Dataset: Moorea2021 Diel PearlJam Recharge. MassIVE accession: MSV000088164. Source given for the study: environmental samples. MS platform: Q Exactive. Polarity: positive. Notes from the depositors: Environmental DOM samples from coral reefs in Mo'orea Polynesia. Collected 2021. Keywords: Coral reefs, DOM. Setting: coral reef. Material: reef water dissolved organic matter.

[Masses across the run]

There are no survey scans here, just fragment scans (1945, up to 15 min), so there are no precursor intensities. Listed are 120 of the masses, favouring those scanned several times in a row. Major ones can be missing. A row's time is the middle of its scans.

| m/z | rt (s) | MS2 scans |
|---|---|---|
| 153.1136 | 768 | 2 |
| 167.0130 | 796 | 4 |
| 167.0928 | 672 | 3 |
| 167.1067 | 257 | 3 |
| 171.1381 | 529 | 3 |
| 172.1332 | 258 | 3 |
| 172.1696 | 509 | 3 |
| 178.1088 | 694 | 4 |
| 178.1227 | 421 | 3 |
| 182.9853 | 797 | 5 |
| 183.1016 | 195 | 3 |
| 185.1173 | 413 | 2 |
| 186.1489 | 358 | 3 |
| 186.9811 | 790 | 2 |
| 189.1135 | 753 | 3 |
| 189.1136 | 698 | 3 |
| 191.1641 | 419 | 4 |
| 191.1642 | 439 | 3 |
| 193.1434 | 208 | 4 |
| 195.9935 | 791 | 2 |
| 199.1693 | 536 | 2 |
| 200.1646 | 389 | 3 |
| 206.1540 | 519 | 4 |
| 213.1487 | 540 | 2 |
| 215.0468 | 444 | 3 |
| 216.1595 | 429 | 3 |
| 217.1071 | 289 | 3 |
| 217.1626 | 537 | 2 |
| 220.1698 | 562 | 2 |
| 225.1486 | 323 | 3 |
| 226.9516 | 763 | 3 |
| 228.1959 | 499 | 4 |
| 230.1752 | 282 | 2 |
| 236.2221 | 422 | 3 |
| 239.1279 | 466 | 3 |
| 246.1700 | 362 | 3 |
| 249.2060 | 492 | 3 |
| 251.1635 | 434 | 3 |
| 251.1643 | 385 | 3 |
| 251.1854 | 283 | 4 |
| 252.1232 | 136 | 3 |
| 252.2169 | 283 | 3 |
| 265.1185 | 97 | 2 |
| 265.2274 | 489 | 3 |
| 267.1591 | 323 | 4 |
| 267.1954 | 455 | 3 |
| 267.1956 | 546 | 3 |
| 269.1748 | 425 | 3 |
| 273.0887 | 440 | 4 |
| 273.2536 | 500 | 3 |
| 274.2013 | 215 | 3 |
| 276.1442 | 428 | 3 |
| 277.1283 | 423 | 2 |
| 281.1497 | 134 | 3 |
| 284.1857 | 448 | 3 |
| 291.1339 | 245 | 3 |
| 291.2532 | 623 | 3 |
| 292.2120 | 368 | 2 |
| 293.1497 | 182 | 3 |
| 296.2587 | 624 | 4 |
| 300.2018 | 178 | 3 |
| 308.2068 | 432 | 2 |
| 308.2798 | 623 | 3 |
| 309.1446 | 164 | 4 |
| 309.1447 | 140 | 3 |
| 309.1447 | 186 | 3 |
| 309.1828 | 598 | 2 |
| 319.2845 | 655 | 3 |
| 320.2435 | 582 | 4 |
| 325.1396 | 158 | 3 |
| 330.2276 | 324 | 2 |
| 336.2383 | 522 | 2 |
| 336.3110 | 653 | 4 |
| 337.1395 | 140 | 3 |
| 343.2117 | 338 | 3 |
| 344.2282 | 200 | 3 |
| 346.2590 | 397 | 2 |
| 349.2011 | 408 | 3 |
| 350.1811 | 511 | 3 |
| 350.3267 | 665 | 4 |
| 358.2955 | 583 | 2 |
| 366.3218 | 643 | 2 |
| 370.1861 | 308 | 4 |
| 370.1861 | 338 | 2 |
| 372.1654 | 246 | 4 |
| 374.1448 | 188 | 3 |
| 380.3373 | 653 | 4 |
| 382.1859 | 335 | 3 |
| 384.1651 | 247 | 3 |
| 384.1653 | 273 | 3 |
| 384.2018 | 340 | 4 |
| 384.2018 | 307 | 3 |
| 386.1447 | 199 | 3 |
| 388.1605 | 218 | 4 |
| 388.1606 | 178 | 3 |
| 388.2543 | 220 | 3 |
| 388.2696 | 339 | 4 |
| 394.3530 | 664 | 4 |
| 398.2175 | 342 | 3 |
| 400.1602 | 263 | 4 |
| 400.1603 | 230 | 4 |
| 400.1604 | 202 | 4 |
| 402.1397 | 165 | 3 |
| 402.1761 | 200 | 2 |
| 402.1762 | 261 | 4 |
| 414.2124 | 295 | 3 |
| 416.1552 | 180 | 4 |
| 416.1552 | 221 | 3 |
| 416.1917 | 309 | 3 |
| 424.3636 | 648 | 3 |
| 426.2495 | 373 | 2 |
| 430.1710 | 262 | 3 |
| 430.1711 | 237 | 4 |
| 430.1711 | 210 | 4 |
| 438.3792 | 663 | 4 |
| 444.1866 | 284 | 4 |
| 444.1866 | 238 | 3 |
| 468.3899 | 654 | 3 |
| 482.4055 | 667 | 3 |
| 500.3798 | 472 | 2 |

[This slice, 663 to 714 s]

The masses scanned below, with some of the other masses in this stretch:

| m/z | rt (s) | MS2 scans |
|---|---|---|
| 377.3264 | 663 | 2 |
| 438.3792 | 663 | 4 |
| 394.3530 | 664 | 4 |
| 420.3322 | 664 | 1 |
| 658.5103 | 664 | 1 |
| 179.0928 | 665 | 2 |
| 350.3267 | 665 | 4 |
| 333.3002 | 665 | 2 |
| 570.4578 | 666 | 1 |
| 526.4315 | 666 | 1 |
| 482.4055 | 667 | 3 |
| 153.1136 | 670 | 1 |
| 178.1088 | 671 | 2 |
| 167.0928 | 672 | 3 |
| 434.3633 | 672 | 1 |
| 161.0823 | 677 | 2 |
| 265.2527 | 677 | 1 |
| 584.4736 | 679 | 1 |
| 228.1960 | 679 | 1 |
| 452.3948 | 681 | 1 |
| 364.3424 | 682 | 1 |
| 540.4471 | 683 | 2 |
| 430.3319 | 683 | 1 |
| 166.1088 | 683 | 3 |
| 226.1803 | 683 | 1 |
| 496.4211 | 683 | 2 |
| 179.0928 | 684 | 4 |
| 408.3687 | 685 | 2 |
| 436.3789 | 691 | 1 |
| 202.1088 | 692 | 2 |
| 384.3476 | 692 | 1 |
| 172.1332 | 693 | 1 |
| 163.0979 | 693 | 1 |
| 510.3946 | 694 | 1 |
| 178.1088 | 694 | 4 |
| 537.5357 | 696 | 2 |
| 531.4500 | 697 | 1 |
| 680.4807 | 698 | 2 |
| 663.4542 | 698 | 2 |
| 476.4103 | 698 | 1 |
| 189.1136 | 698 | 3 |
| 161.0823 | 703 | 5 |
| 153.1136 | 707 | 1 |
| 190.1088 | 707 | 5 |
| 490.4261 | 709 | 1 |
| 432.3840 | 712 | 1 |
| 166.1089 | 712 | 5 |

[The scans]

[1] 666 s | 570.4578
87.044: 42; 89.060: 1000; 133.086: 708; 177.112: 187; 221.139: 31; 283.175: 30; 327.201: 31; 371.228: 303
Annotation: Fragment formulas: 371.228 C16H35O9+, 177.112 C8H17O4+, 133.086 C6H13O3+, 89.060 C4H9O2+, 87.044 C4H7O2+. C29H64NO9+; most likely C29H60O9 as [M+NH4]+. No structure assigned.
Possible structures for C29H60O9 [M+NH4]+ (probability): 0.26 CCCCCCCCCCCC(C)OCCOCCOCCOCCOCCOCCOCCOCCO; 0.14 CCCCCCCCCCCCCOCCOCCOCCOCCOCCOCCOCCOCCO; 0.04 CCCCCCCCCCC(CC)OCCOCCOCCOCCOCCOCCOCCOCCO (in silico); 0.03 CCCCCCC(CCCCCC)OCCOCCOCCOCCOCCOCCOCCOCCO (in silico); 0.53 other

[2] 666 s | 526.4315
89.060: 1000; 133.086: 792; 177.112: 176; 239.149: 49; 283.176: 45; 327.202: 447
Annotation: Fragments: 327.202 C14H31O8+, 283.176 C12H27O7+, 239.149 C10H23O6+. C27H60NO8+; most likely C27H56O8 as [M+NH4]+. No structure assigned. Class: Organooxygen compounds.
Possible structures for C27H56O8 [M+NH4]+ (probability): 0.19 CCCCCCCCCCCCCOCCOCCOCCOCCOCCOCCOCCO; 0.10 CCCCCCCCCCCC(C)OCCOCCOCCOCCOCCOCCOCCO (in silico); 0.71 other

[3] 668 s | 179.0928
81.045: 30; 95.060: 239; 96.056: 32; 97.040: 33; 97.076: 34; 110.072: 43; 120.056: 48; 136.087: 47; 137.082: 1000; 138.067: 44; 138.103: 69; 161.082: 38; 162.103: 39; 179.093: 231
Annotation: Assigned ions: 138.067 C6H8N3O+, 137.082 C6H9N4+, 136.087 C7H10N3+, 120.056 C6H6N3+, 110.072 C5H8N3+, 95.060 C5H7N2+. The ion is C8H11N4O+.

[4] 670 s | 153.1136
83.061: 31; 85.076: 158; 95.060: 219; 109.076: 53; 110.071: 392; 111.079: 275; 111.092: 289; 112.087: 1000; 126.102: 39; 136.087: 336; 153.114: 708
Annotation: Assigned product ions: 136.087 C7H10N3+, 112.087 C5H10N3+, 111.092 C6H11N2+, 110.071 C5H8N3+, 95.060 C5H7N2+, 85.076 C4H9N2+. The ion is C7H13N4+.

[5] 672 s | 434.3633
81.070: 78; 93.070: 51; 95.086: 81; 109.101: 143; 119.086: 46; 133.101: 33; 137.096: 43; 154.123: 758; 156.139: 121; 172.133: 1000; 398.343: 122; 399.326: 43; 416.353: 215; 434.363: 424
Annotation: Assigned product ions: 416.353 C27H46NO2+, 172.133 C9H18NO2+, 154.123 C9H16NO+. The ion is C27H48NO3+.

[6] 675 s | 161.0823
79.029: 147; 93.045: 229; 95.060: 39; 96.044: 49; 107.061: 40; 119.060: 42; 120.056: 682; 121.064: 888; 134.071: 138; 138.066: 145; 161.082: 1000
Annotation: Fragments: 120.056 C6H6N3+, 93.045 C5H5N2+. The ion is C8H9N4+.

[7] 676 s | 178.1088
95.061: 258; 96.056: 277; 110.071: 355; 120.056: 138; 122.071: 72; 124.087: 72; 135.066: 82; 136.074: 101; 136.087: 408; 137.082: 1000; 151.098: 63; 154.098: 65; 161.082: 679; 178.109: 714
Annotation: The ion is C8H12N5+.

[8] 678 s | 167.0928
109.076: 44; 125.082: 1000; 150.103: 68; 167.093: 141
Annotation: Fragments: 125.082 C5H9N4+, 109.076 C6H9N2+. C7H11N4O+; most likely C7H10N4O as [M+H]+. No structure assigned. Class: Organonitrogen compounds.
Possible structures for C7H10N4O [M+H]+ (probability): 0.06 CC(=O)Nc1nc(C)nc(C)n1 (in silico); 0.05 CC(=O)Nc1nnc(C)c(C)n1 (in silico); 0.04 N-[6-(methylamino)pyrimidin-4-yl]acetamide, CNc1cc(NC(C)=O)ncn1; 0.85 other

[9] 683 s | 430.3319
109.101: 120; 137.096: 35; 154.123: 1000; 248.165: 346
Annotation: Peaks explained: 248.165 C15H22NO2+, 154.123 C9H16NO+. C27H44NO3+; most likely C27H43NO3 as [M+H]+. No structure assigned.

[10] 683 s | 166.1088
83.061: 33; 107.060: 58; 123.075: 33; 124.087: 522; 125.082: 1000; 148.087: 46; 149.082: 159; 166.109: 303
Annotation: Peaks explained: 125.082 C5H9N4+, 124.087 C6H10N3+. The ion is C7H12N5+.

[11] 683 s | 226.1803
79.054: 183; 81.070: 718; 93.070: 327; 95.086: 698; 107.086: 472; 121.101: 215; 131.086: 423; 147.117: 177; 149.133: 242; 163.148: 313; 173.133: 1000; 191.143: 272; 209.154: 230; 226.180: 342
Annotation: Peaks explained: 173.133 C13H17+, 95.086 C7H11+, 81.070 C6H9+. Level 3: related to the [M+H-H2O]+ ion of Brassylic acid, O=C(O)CCCCCCCCCCCC(=O)O, with +HN -O (-0.9840 Da). That gives C13H24NO2+. Reads as O replaced by NH (such as acid to amide). The formula is firmer than the structure.

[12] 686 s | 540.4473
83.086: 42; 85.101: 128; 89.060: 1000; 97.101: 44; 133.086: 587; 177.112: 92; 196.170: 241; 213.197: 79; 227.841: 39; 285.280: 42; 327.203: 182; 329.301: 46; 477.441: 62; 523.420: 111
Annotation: Assigned product ions: 523.420 C28H59O8+, 196.170 C12H22NO+, 97.101 C7H13+, 85.101 C6H13+. The ion is C28H62NO8+.

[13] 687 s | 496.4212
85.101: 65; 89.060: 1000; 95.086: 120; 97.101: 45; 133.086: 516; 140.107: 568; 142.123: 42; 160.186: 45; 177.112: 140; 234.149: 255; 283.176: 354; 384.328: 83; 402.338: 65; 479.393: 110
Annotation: Assigned ions: 283.176 C12H27O7+, 95.086 C7H11+. The ion is C26H58NO7+.

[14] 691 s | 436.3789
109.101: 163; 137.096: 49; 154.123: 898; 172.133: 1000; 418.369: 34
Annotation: Peaks explained: 172.133 C9H18NO2+, 154.123 C9H16NO+, 109.101 C8H13+. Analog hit: FA 18:1 amide of gamma-aminobutyric acid | [M+H]+ | delta +68.0626 | +C5H8. So [M+H]+ of C27H49NO3. Treat the relationship as a lead only.

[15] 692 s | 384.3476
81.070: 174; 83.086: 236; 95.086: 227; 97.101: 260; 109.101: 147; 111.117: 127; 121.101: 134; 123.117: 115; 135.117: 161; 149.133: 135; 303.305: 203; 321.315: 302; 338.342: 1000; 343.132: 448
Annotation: Fragments: 338.342 C22H44NO+, 321.315 C22H41O+, 303.305 C22H39+, 97.101 C7H13+, 95.086 C7H11+, 83.086 C6H11+. C23H46NO3+; most likely C23H45NO3 as [M+H]+. No structure assigned.
Possible structures for C23H45NO3 [M+H]+ (probability): 0.14 23-amino-23-oxotricosanoic acid, NC(=O)CCCCCCCCCCCCCCCCCCCCCC(=O)O; 0.86 other

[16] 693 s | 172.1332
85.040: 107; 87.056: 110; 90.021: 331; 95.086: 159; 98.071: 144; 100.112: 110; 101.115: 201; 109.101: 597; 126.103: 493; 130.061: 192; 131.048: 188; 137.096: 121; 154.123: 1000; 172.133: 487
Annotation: The ion is C9H18NO2+. This scan alone may not settle the call.

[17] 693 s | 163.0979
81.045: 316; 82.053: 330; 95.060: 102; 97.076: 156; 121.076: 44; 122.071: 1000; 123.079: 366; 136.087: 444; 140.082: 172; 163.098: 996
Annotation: Fragment formulas: 136.087 C7H10N3+, 122.071 C6H8N3+, 121.076 C7H9N2+, 97.076 C5H9N2+, 95.060 C5H7N2+, 81.045 C4H5N2+. The ion is C8H11N4+.

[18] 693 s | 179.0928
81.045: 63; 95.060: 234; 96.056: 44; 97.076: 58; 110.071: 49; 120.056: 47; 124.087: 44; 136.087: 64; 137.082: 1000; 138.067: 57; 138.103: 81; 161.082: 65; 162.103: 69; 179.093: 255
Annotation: Assigned ions: 161.082 C8H9N4+, 137.082 C6H9N4+, 136.087 C7H10N3+, 95.060 C5H7N2+. The ion is C8H11N4O+.

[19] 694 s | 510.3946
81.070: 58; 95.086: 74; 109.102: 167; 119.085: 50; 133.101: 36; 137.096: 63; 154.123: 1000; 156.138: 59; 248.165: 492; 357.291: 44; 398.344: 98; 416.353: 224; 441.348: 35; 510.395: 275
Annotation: Assigned ions: 416.353 C27H46NO2+, 248.165 C15H22NO2+, 154.123 C9H16NO+, 109.102 C8H13+. The ion is C33H52NO3+.

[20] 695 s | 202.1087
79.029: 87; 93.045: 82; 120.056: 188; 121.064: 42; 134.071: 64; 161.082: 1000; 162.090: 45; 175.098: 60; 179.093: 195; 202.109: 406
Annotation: Peaks explained: 161.082 C8H9N4+, 120.056 C6H6N3+. The ion is C10H12N5+.

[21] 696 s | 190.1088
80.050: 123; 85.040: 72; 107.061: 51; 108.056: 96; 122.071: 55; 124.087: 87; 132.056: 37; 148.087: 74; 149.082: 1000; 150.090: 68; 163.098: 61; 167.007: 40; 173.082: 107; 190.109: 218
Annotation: The ion is C9H12N5+.

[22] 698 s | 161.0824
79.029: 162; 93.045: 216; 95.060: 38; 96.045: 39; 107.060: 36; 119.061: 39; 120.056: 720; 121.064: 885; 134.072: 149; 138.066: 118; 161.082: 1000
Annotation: Peaks explained: 134.072 C7H8N3+, 120.056 C6H6N3+, 93.045 C5H5N2+, 79.029 C4H3N2+. The ion is C8H9N4+.

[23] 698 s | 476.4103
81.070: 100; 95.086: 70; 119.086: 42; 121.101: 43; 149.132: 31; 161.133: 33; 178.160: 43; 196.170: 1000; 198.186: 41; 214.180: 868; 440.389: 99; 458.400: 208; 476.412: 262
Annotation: Fragments: 458.400 C30H52NO2+, 214.180 C12H24NO2+, 196.170 C12H22NO+. Likely the lipid Cer 30:4;O2 (C30H53NO3, [M+H]+).

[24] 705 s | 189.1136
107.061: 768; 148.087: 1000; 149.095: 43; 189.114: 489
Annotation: Peaks explained: 148.087 C8H10N3+, 107.061 C6H7N2+. The ion is C10H13N4+.

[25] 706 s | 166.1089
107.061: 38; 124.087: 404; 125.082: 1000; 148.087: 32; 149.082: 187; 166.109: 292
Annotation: Fragment formulas: 149.082 C7H9N4+, 125.082 C5H9N4+, 124.087 C6H10N3+. The ion is C7H12N5+.

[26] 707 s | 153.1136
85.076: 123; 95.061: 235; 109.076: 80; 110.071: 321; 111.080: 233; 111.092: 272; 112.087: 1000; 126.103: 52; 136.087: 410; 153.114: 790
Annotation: Fragments: 136.087 C7H10N3+, 112.087 C5H10N3+, 110.071 C5H8N3+. The ion is C7H13N4+.

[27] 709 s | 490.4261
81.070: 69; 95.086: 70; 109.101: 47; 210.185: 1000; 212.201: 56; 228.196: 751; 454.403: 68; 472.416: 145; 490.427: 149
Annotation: Peaks explained: 228.196 C13H26NO2+, 210.185 C13H24NO+. Tentatively the lipid Cer 31:4;O2 (C31H55NO3, [M+H]+).

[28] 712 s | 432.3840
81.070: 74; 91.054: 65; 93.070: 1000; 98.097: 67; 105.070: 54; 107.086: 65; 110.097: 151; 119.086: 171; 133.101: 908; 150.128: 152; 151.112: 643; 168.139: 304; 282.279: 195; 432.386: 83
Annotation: Assigned ions: 282.279 C18H36NO+, 168.139 C10H18NO+, 151.112 C10H15O+, 133.101 C10H13+, 119.086 C9H11+, 93.070 C7H9+. C28H50NO2+; most likely C28H49NO2 as [M+H]+. No structure assigned.

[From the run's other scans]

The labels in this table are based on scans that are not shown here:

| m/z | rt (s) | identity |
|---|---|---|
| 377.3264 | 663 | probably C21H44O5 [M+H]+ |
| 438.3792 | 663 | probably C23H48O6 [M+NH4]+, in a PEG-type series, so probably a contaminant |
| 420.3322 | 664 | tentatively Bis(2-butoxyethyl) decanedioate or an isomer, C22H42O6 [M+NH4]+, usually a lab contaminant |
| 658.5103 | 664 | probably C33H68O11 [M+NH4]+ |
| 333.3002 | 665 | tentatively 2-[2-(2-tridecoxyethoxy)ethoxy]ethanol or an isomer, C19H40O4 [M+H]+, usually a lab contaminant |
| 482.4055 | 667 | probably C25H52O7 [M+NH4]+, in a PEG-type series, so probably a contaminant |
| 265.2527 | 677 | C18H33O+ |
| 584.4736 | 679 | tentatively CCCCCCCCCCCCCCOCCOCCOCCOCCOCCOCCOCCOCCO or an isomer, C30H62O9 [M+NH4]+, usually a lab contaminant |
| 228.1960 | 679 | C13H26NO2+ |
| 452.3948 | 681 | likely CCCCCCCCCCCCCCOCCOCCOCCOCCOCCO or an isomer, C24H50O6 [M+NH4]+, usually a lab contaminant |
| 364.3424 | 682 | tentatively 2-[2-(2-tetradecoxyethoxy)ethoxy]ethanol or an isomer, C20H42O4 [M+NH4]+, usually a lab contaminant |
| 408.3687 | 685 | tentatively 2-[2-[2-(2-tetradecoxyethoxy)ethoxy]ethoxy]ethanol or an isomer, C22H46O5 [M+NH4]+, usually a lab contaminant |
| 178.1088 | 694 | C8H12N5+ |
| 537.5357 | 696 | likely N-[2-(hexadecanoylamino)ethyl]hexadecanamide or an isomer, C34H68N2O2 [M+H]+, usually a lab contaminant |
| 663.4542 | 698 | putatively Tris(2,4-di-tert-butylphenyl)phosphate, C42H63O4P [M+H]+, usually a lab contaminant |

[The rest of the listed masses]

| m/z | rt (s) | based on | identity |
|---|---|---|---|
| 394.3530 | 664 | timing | probably [M+NH4]+ of the molecule that gives 377.3264 (C21H44O5) |
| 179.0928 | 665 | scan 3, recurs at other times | C8H11N4O+ (perhaps background, or a peak's tail) |
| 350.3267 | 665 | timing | probably [M+NH4]+ of the molecule that gives 333.3002 (tentatively 2-[2-(2-tridecoxyethoxy)ethoxy]ethanol or an isomer), usually a lab contaminant |
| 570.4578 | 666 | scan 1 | probably C29H60O9 [M+NH4]+, in a PEG-type series, so probably a contaminant |
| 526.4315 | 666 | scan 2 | probably C27H56O8 [M+NH4]+, in a PEG-type series, so probably a contaminant |
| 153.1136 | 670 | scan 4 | C7H13N4+ |
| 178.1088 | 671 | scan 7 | C8H12N5+ |
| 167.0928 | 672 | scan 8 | probably C7H10N4O [M+H]+ |
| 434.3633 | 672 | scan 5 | C27H48NO3+ |
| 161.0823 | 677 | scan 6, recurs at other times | C8H9N4+ (perhaps background, or a peak's tail) |
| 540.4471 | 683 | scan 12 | C28H62NO8+, in a PEG-type series, so probably a contaminant |
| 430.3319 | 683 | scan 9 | probably C27H43NO3 [M+H]+ |
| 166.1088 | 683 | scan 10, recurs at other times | C7H12N5+ (perhaps background, or a peak's tail) |
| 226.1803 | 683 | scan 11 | C13H24NO2+ |
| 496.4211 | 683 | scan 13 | C26H58NO7+, in a PEG-type series, so probably a contaminant |
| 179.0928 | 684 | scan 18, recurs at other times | C8H11N4O+ (perhaps background, or a peak's tail) |
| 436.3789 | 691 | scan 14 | probably C27H49NO3 [M+H]+ |
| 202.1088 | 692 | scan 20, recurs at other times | C10H12N5+ (perhaps background, or a peak's tail) |
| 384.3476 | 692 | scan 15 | probably C23H45NO3 [M+H]+ |
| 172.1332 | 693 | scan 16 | probably C9H18NO2+ |
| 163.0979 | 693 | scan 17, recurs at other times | C8H11N4+ (perhaps background, or a peak's tail) |
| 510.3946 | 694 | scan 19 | C33H52NO3+ |
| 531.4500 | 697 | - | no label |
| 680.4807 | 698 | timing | probably [M+NH4]+ of the molecule that gives 663.4542 (putatively Tris(2,4-di-tert-butylphenyl)phosphate), usually a lab contaminant |
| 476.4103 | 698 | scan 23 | likely Cer 30:4;O2, C30H53NO3 [M+H]+ |
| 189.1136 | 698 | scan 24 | C10H13N4+ |
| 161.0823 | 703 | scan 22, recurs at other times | C8H9N4+ (perhaps background, or a peak's tail) |
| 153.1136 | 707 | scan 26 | C7H13N4+ |
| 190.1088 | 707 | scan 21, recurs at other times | C9H12N5+ (perhaps background, or a peak's tail) |
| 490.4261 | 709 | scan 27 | tentatively Cer 31:4;O2, C31H55NO3 [M+H]+ |
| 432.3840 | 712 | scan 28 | probably C28H49NO2 [M+H]+ |
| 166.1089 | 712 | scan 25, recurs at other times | C7H12N5+ (perhaps background, or a peak's tail) |

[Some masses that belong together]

- At 663 s, 2 masses probably come from one molecule, C21H44O5: 377.3264 [M+H]+ and 394.3530 [M+NH4]+.
- At 665 s, 2 masses probably come from one molecule, tentatively 2-[2-(2-tridecoxyethoxy)ethoxy]ethanol or an isomer (C19H40O4), usually a lab contaminant: 333.3002 [M+H]+ and 350.3267 [M+NH4]+.
- At 698 s, 2 masses probably come from one molecule, putatively Tris(2,4-di-tert-butylphenyl)phosphate (C42H63O4P), usually a lab contaminant: 663.4542 [M+H]+ and 680.4807 [M+NH4]+.